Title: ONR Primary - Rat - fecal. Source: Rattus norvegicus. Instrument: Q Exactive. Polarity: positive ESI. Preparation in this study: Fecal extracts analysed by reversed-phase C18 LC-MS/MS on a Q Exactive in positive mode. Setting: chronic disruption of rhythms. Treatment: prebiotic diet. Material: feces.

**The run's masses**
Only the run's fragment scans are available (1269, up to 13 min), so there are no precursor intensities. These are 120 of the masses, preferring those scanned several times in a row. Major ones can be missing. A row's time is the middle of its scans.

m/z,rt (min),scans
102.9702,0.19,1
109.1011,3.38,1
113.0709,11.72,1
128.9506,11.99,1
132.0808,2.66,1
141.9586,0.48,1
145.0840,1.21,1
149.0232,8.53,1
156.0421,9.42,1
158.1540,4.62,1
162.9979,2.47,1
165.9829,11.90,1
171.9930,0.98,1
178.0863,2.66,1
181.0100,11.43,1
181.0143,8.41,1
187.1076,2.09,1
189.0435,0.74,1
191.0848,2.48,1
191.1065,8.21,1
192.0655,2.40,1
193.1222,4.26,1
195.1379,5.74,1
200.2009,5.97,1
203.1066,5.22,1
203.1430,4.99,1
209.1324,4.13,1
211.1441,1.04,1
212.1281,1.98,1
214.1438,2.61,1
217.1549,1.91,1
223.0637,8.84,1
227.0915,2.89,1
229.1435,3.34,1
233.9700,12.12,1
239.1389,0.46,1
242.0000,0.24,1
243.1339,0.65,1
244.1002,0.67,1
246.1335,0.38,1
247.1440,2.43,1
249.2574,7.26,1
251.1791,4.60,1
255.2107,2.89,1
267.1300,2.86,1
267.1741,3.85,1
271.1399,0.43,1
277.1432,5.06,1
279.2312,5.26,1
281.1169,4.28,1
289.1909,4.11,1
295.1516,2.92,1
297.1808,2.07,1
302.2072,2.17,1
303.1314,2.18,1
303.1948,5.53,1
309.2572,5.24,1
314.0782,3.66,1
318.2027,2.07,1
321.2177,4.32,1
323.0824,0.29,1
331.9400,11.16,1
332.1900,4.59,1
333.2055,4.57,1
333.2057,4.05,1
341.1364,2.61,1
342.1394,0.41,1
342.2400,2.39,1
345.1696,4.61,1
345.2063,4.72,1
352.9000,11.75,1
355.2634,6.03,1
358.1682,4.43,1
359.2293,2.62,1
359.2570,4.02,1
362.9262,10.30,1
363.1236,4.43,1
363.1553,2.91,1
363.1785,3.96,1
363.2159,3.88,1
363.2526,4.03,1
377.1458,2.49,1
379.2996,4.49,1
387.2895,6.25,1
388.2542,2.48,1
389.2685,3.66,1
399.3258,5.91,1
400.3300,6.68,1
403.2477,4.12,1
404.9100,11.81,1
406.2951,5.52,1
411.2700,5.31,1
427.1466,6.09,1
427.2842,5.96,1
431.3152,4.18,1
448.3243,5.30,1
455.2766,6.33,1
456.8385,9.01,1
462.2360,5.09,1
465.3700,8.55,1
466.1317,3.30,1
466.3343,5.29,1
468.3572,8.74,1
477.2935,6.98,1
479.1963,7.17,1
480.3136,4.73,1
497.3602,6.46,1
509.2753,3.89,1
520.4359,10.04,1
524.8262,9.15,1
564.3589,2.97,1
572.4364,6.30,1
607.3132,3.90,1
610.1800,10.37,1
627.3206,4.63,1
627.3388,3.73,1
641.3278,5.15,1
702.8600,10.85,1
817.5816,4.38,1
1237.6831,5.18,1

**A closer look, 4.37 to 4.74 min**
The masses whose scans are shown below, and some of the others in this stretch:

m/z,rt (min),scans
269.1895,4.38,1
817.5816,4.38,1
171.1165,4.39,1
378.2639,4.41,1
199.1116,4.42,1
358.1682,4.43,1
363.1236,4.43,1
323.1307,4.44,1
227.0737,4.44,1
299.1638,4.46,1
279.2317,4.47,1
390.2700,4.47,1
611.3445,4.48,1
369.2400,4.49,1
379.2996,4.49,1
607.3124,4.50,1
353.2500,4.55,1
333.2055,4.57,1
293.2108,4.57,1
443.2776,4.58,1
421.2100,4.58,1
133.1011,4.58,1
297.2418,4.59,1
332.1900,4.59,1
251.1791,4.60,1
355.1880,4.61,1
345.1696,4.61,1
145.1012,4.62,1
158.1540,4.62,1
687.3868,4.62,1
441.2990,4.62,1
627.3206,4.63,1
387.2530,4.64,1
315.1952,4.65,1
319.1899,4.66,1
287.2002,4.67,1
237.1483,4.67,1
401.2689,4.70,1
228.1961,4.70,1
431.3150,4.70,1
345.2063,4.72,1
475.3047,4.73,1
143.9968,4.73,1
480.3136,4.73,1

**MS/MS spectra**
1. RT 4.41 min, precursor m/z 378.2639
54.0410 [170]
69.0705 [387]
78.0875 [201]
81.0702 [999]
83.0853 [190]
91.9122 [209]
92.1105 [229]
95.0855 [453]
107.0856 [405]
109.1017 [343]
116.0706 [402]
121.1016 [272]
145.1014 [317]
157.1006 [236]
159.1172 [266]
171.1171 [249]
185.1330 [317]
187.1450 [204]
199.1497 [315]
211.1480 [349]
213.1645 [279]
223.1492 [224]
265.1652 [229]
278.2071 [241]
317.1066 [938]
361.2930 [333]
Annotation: Composition C22H36NO4+; not identified further.
Peaks: 213.1645 C16H21+ | 185.1330 C14H17+ | 171.1171 C13H15+ | 159.1172 C12H15+ | 157.1006 C12H13+ | 145.1014 C11H13+ | 121.1016 C9H13+ | 109.1017 C8H13+ | 107.0856 C8H11+ | 95.0855 C7H11+ | 83.0853 C6H11+ | 81.0702 C6H9+ | 69.0705 C5H9+

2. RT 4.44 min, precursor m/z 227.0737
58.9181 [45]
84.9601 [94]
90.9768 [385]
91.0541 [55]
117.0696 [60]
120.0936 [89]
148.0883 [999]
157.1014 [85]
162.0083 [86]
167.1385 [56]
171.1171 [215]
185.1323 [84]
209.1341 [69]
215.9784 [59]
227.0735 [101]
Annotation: Low-mass fragments fit 117.0696 C9H9+, 91.0541 C7H7+.

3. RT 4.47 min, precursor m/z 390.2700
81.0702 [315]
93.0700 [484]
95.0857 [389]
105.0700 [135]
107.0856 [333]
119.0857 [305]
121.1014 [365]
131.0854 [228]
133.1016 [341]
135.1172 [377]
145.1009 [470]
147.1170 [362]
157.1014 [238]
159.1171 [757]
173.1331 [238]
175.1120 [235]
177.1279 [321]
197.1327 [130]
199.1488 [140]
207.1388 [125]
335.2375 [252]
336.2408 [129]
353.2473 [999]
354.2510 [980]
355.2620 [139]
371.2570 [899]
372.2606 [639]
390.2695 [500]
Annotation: Best ion formula, uncertain: C24H37O4+. What was isolated is the M+1 isotope of that ion.

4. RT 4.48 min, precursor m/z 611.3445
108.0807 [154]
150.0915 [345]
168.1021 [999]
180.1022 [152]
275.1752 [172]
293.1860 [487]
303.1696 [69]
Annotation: Best ion formula, uncertain: C33H47N4O7+. Class: Tetrapyrroles and derivatives.
Peaks: 303.1696 C17H23N2O3+ | 293.1860 C16H25N2O3+ | 275.1752 C16H23N2O2+ | 180.1022 C10H14NO2+ | 168.1021 C9H14NO2+ | 150.0915 C9H12NO+ | 108.0807 C7H10N+

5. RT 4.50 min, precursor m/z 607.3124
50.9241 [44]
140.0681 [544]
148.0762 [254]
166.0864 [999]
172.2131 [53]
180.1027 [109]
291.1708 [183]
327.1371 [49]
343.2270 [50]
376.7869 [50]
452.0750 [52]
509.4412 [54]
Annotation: C33H43N4O7+; most likely C33H42N4O7 as [M+H]+. No structure assigned. Class: Tetrapyrroles and derivatives. A better scan would help confirm this.
Peaks: 343.2270 C22H31O3+ | 291.1708 C16H23N2O3+ | 180.1027 C10H14NO2+ | 166.0864 C9H12NO2+ | 148.0762 C9H10NO+

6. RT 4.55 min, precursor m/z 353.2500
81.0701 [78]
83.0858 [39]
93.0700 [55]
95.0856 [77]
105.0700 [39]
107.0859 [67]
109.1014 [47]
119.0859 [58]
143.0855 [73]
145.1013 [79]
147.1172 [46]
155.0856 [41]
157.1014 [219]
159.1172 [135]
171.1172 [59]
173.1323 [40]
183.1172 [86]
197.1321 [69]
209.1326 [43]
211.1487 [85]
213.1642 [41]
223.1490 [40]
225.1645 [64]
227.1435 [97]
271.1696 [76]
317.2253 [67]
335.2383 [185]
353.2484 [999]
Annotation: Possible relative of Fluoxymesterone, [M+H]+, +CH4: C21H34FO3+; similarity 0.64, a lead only. Low-mass fragments fit 147.1172 C11H15+, 145.1013 C11H13+, 143.0855 C11H11+, 119.0859 C9H11+, 109.1014 C8H13+, 107.0859 C8H11+, 105.0700 C8H9+, 95.0856 C7H11+, 93.0700 C7H9+, 83.0858 C6H11+, 81.0701 C6H9+.

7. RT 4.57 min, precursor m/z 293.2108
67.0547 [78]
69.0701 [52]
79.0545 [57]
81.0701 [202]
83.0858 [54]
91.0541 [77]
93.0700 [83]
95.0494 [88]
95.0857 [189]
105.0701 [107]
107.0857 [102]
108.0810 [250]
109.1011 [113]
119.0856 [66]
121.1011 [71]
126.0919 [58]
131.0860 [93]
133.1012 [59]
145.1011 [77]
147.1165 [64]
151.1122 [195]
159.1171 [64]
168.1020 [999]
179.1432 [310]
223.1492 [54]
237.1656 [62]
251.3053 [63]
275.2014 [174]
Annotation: Composition C18H29O3+; not identified further.
Peaks: 275.2014 C18H27O2+ loss of H2O | 223.1492 C17H19+ | 179.1432 C12H19O+ | 159.1171 C12H15+ | 151.1122 C10H15O+ | 147.1165 C11H15+ | 145.1011 C11H13+ | 133.1012 C10H13+ | 131.0860 C10H11+ | 121.1011 C9H13+ | 119.0856 C9H11+ | 109.1011 C8H13+ | 107.0857 C8H11+ | 105.0701 C8H9+ | 95.0857 C7H11+ | 95.0494 C6H7O+ | 93.0700 C7H9+ | 91.0541 C7H7+ | 83.0858 C6H11+ | 81.0701 C6H9+ | 79.0545 C6H7+ | 69.0701 C5H9+ | 67.0547 C5H7+

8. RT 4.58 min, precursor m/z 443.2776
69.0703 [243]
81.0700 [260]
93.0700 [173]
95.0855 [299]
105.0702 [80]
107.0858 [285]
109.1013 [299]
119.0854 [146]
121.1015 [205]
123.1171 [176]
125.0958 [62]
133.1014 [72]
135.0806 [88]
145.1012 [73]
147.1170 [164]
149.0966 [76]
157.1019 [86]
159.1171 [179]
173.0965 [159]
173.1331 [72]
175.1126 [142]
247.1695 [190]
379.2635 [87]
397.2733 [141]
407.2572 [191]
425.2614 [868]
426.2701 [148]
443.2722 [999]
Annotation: Neutral losses: 2 H2O to 407.2572, CH2O2 to 397.2733. Low-mass fragments fit 173.1331 C13H17+, 159.1171 C12H15+, 157.1019 C12H13+, 149.0966 C10H13O+, 147.1170 C11H15+, 145.1012 C11H13+, 135.0806 C9H11O+, 133.1014 C10H13+, 123.1171 C9H15+, 121.1015 C9H13+, 119.0854 C9H11+, 109.1013 C8H13+, 107.0858 C8H11+, 105.0702 C8H9+, 95.0855 C7H11+, 93.0700 C7H9+, 81.0700 C6H9+, 69.0703 C5H9+.

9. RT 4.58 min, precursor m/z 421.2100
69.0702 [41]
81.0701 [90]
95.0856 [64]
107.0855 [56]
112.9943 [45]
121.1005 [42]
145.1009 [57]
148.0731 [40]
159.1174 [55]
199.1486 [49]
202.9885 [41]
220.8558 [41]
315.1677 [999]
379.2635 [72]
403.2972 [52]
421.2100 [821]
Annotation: C23H30N2NaO4+; most likely C23H30N2O4 as [M+Na]+. No structure assigned.
Possible structures for C23H30N2O4 [M+Na]+ (probability): COc1ccc(CCNC(=O)C2CCN(Cc3ccccc3O)CC2)cc1OC (0.26) | Oc1ccccc1CNC1CC(Oc2ccccc2)C(O)C1N1CCC(O)CC1 (in silico) (0.03) | something else (0.71)
Peaks: 421.2100 precursor | 315.1677 C16H24N2NaO3+ | 199.1486 C15H19+ | 159.1174 C12H15+ | 148.0731 C7H11NNaO+ | 145.1009 C11H13+ | 121.1005 C9H13+ | 107.0855 C8H11+ | 95.0856 C7H11+ | 81.0701 C6H9+ | 69.0702 C5H9+

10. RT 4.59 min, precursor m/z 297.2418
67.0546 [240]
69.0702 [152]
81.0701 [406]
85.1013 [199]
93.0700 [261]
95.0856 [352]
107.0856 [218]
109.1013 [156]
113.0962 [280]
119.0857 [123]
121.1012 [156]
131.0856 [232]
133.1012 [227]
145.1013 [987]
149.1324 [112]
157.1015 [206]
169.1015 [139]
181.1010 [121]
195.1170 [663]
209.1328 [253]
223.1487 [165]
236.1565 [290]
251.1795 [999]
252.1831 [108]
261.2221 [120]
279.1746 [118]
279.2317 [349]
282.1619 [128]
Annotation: Composition C18H33O3+; not identified further.
Peaks: 279.2317 C18H31O2+ loss of H2O | 261.2221 C18H29O+ loss of 2 H2O | 157.1015 C12H13+ | 149.1324 C11H17+ | 145.1013 C11H13+ | 133.1012 C10H13+ | 131.0856 C10H11+ | 121.1012 C9H13+ | 119.0857 C9H11+ | 113.0962 C7H13O+ | 109.1013 C8H13+ | 107.0856 C8H11+ | 95.0856 C7H11+ | 93.0700 C7H9+ | 85.1013 C6H13+ | 81.0701 C6H9+ | 69.0702 C5H9+ | 67.0546 C5H7+

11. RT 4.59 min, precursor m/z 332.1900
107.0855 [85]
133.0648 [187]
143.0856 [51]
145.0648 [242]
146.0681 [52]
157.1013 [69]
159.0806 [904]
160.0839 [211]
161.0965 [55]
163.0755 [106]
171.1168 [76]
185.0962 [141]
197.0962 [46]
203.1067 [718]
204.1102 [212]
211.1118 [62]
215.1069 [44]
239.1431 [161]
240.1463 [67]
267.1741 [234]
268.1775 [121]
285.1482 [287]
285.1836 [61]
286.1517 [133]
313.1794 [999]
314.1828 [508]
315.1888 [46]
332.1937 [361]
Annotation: Probably not a sample metabolite as such: calcium adduct ion, CaC18H30NO2+.

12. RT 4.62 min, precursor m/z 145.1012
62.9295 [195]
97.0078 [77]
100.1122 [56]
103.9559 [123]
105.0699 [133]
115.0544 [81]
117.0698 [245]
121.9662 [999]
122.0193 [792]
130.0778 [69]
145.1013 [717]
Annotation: Composition C11H13+; not identified further. A better scan would help confirm this. Much of the strong signal is not assigned to this ion.

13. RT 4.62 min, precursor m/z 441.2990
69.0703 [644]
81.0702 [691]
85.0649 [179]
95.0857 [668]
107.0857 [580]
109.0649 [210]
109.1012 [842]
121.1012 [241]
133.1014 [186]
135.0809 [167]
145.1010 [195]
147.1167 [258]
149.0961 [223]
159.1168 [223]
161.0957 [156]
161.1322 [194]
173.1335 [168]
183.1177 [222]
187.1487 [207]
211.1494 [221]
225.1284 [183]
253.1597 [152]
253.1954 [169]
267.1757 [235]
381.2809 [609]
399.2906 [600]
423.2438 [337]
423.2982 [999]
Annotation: Composition C28H41O4+; not identified further. A better scan would help confirm this.
Peaks: 399.2906 C26H39O3+ loss of C2H2O | 267.1757 C19H23O+ | 253.1954 C19H25+ | 253.1597 C18H21O+ | 225.1284 C16H17O+ | 211.1494 C16H19+ | 187.1487 C14H19+ | 183.1177 C14H15+ | 173.1335 C13H17+ | 161.1322 C12H17+ | 161.0957 C11H13O+ | 159.1168 C12H15+ | 149.0961 C10H13O+ | 147.1167 C11H15+ | 145.1010 C11H13+ | 135.0809 C9H11O+ | 133.1014 C10H13+ | 121.1012 C9H13+ | 109.1012 C8H13+ | 109.0649 C7H9O+ | 107.0857 C8H11+ | 95.0857 C7H11+ | 85.0649 C5H9O+ | 81.0702 C6H9+ | 69.0703 C5H9+

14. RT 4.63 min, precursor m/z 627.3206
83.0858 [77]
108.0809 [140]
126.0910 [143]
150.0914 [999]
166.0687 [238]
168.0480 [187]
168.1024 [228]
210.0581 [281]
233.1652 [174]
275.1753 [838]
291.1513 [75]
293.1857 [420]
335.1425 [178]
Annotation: Best ion formula, uncertain: C33H47N4O6S+.
Peaks: 293.1857 C16H25N2O3+ | 275.1753 C16H23N2O2+ | 233.1652 C14H21N2O+ | 210.0581 C10H12NO2S+ | 168.1024 C9H14NO2+ | 168.0480 C8H10NOS+ | 166.0687 C9H12NS+ | 150.0914 C9H12NO+ | 126.0910 C7H12NO+ | 108.0809 C7H10N+ | 83.0858 C6H11+

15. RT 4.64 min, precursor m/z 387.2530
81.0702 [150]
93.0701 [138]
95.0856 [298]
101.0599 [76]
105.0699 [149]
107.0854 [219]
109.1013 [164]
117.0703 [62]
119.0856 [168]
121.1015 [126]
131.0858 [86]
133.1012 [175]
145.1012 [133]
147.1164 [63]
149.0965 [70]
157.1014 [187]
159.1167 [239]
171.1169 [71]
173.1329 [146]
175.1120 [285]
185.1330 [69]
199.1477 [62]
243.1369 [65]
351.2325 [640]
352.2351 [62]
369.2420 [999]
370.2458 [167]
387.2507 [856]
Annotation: Tentative: Bufalin (C24H34O4, [M+H]+), CC12CCC(O)CC1CCC1C2CCC2(C)C(c3ccc(=O)oc3)CCC12O, or a close isomer. Class: Steroids and steroid derivatives.
Peaks: 387.2507 precursor | 369.2420 C24H33O3+ loss of H2O | 351.2325 C24H31O2+ loss of 2 H2O | 199.1477 C15H19+ | 185.1330 C14H17+ | 173.1329 C13H17+ | 171.1169 C13H15+ | 159.1167 C12H15+ | 157.1014 C12H13+ | 147.1164 C11H15+ | 145.1012 C11H13+ | 133.1012 C10H13+ | 131.0858 C10H11+ | 121.1015 C9H13+ | 119.0856 C9H11+ | 109.1013 C8H13+ | 107.0854 C8H11+ | 105.0699 C8H9+ | 95.0856 C7H11+ | 93.0701 C7H9+ | 81.0702 C6H9+

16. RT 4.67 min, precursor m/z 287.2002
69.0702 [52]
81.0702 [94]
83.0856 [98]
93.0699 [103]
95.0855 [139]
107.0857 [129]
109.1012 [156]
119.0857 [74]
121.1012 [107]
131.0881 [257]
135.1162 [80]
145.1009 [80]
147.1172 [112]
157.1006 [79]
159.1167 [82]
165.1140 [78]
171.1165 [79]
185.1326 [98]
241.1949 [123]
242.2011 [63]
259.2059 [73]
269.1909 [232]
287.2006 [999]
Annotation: Composition C19H27O2+; not identified further. Possibly formed in the source.
Peaks: 287.2006 precursor | 269.1909 C19H25O+ loss of H2O | 259.2059 C18H27O+ loss of CO | 241.1949 C18H25+ loss of CH2O2 | 185.1326 C14H17+ | 171.1165 C13H15+ | 159.1167 C12H15+ | 157.1006 C12H13+ | 147.1172 C11H15+ | 145.1009 C11H13+ | 135.1162 C10H15+ | 121.1012 C9H13+ | 119.0857 C9H11+ | 109.1012 C8H13+ | 107.0857 C8H11+ | 95.0855 C7H11+ | 93.0699 C7H9+ | 83.0856 C6H11+ | 81.0702 C6H9+ | 69.0702 C5H9+

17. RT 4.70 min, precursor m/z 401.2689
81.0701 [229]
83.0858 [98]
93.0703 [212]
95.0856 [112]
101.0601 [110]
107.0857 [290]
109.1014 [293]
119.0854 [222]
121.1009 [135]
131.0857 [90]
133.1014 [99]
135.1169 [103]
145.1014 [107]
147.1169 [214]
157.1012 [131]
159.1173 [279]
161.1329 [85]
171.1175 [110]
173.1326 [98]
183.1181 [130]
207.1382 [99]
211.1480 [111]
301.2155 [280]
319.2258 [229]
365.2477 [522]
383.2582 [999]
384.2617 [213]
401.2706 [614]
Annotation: Composition C25H37O4+; not identified further.
Peaks: 401.2706 precursor | 383.2582 C25H35O3+ loss of H2O | 365.2477 C25H33O2+ loss of 2 H2O | 319.2258 C20H31O3+ loss of C5H6O | 301.2155 C20H29O2+ | 211.1480 C16H19+ | 207.1382 C13H19O2+ | 173.1326 C13H17+ | 171.1175 C13H15+ | 161.1329 C12H17+ | 159.1173 C12H15+ | 157.1012 C12H13+ | 147.1169 C11H15+ | 145.1014 C11H13+ | 135.1169 C10H15+ | 133.1014 C10H13+ | 131.0857 C10H11+ | 121.1009 C9H13+ | 119.0854 C9H11+ | 109.1014 C8H13+ | 107.0857 C8H11+ | 101.0601 C5H9O2+ | 95.0856 C7H11+ | 93.0703 C7H9+ | 83.0858 C6H11+ | 81.0701 C6H9+

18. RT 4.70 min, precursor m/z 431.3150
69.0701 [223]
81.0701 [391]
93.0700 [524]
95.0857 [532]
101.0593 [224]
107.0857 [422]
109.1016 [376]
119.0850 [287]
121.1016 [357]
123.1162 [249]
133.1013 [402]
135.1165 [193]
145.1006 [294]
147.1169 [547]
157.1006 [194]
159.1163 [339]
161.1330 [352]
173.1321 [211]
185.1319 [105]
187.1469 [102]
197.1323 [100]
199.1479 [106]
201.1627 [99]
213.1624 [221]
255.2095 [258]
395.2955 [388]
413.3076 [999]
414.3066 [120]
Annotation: Composition C27H43O4+; not identified further. Class: Steroids and steroid derivatives.
Peaks: 395.2955 C27H39O2+ loss of 2 H2O | 199.1479 C15H19+ | 197.1323 C15H17+ | 185.1319 C14H17+ | 173.1321 C13H17+ | 161.1330 C12H17+ | 159.1163 C12H15+ | 157.1006 C12H13+ | 147.1169 C11H15+ | 145.1006 C11H13+ | 135.1165 C10H15+ | 133.1013 C10H13+ | 123.1162 C9H15+ | 121.1016 C9H13+ | 119.0850 C9H11+ | 109.1016 C8H13+ | 107.0857 C8H11+ | 101.0593 C5H9O2+ | 95.0857 C7H11+ | 93.0700 C7H9+ | 81.0701 C6H9+ | 69.0701 C5H9+

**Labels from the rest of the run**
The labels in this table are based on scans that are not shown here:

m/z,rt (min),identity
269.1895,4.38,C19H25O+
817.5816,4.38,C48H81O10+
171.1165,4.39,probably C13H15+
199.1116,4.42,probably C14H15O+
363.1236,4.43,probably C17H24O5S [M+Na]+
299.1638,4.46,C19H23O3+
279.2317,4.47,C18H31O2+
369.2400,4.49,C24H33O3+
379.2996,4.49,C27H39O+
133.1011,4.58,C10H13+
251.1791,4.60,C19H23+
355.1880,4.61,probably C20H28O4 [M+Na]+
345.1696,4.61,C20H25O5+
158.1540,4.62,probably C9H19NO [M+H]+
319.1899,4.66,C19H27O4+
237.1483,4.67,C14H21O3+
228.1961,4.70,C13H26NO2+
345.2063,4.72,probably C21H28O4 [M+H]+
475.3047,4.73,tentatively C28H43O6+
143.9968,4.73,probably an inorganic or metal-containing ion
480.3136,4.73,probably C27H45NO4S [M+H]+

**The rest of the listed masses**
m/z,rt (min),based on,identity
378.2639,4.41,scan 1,C22H36NO4+
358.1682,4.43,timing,probably [M+NH4]+ of the molecule that gives 363.1236 (C17H24O5S)
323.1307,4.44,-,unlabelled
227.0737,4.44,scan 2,unlabelled
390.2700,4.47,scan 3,perhaps an isotope peak of C24H37O4+
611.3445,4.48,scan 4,tentatively C33H47N4O7+
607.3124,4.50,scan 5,probably C33H42N4O7 [M+H]+
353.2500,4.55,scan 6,unlabelled
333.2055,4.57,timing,probably [M+H]+ of the molecule that gives 355.1880 (C20H28O4)
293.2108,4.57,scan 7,C18H29O3+
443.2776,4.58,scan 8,unlabelled
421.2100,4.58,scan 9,probably C23H30N2O4 [M+Na]+
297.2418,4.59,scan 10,C18H33O3+
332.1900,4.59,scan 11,probably a calcium adduct ion
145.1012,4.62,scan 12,probably C11H13+ (the spectrum may be mixed)
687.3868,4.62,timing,probably [2M+Na]+ of the molecule that gives 355.1880 (C20H28O4)
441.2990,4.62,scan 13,probably C28H41O4+
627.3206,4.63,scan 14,tentatively C33H47N4O6S+
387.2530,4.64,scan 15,"tentatively Bufalin or an isomer, C24H34O4 [M+H]+"
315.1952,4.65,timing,probably [M+H-H2O]+ of the molecule that gives 355.1880 (C20H28O4)
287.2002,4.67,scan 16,C19H27O2+
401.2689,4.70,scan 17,C25H37O4+
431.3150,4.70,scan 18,C27H43O4+

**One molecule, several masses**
- At 4.43 min, 2 masses probably come from one molecule, C17H24O5S: 363.1236 [M+Na]+ and 358.1682 [M+NH4]+.
- At 4.61 min, 4 masses probably come from one molecule, C20H28O4: 355.1880 [M+Na]+, 333.2055 [M+H]+, 315.1952 [M+H-H2O]+ and 687.3868 [2M+Na]+.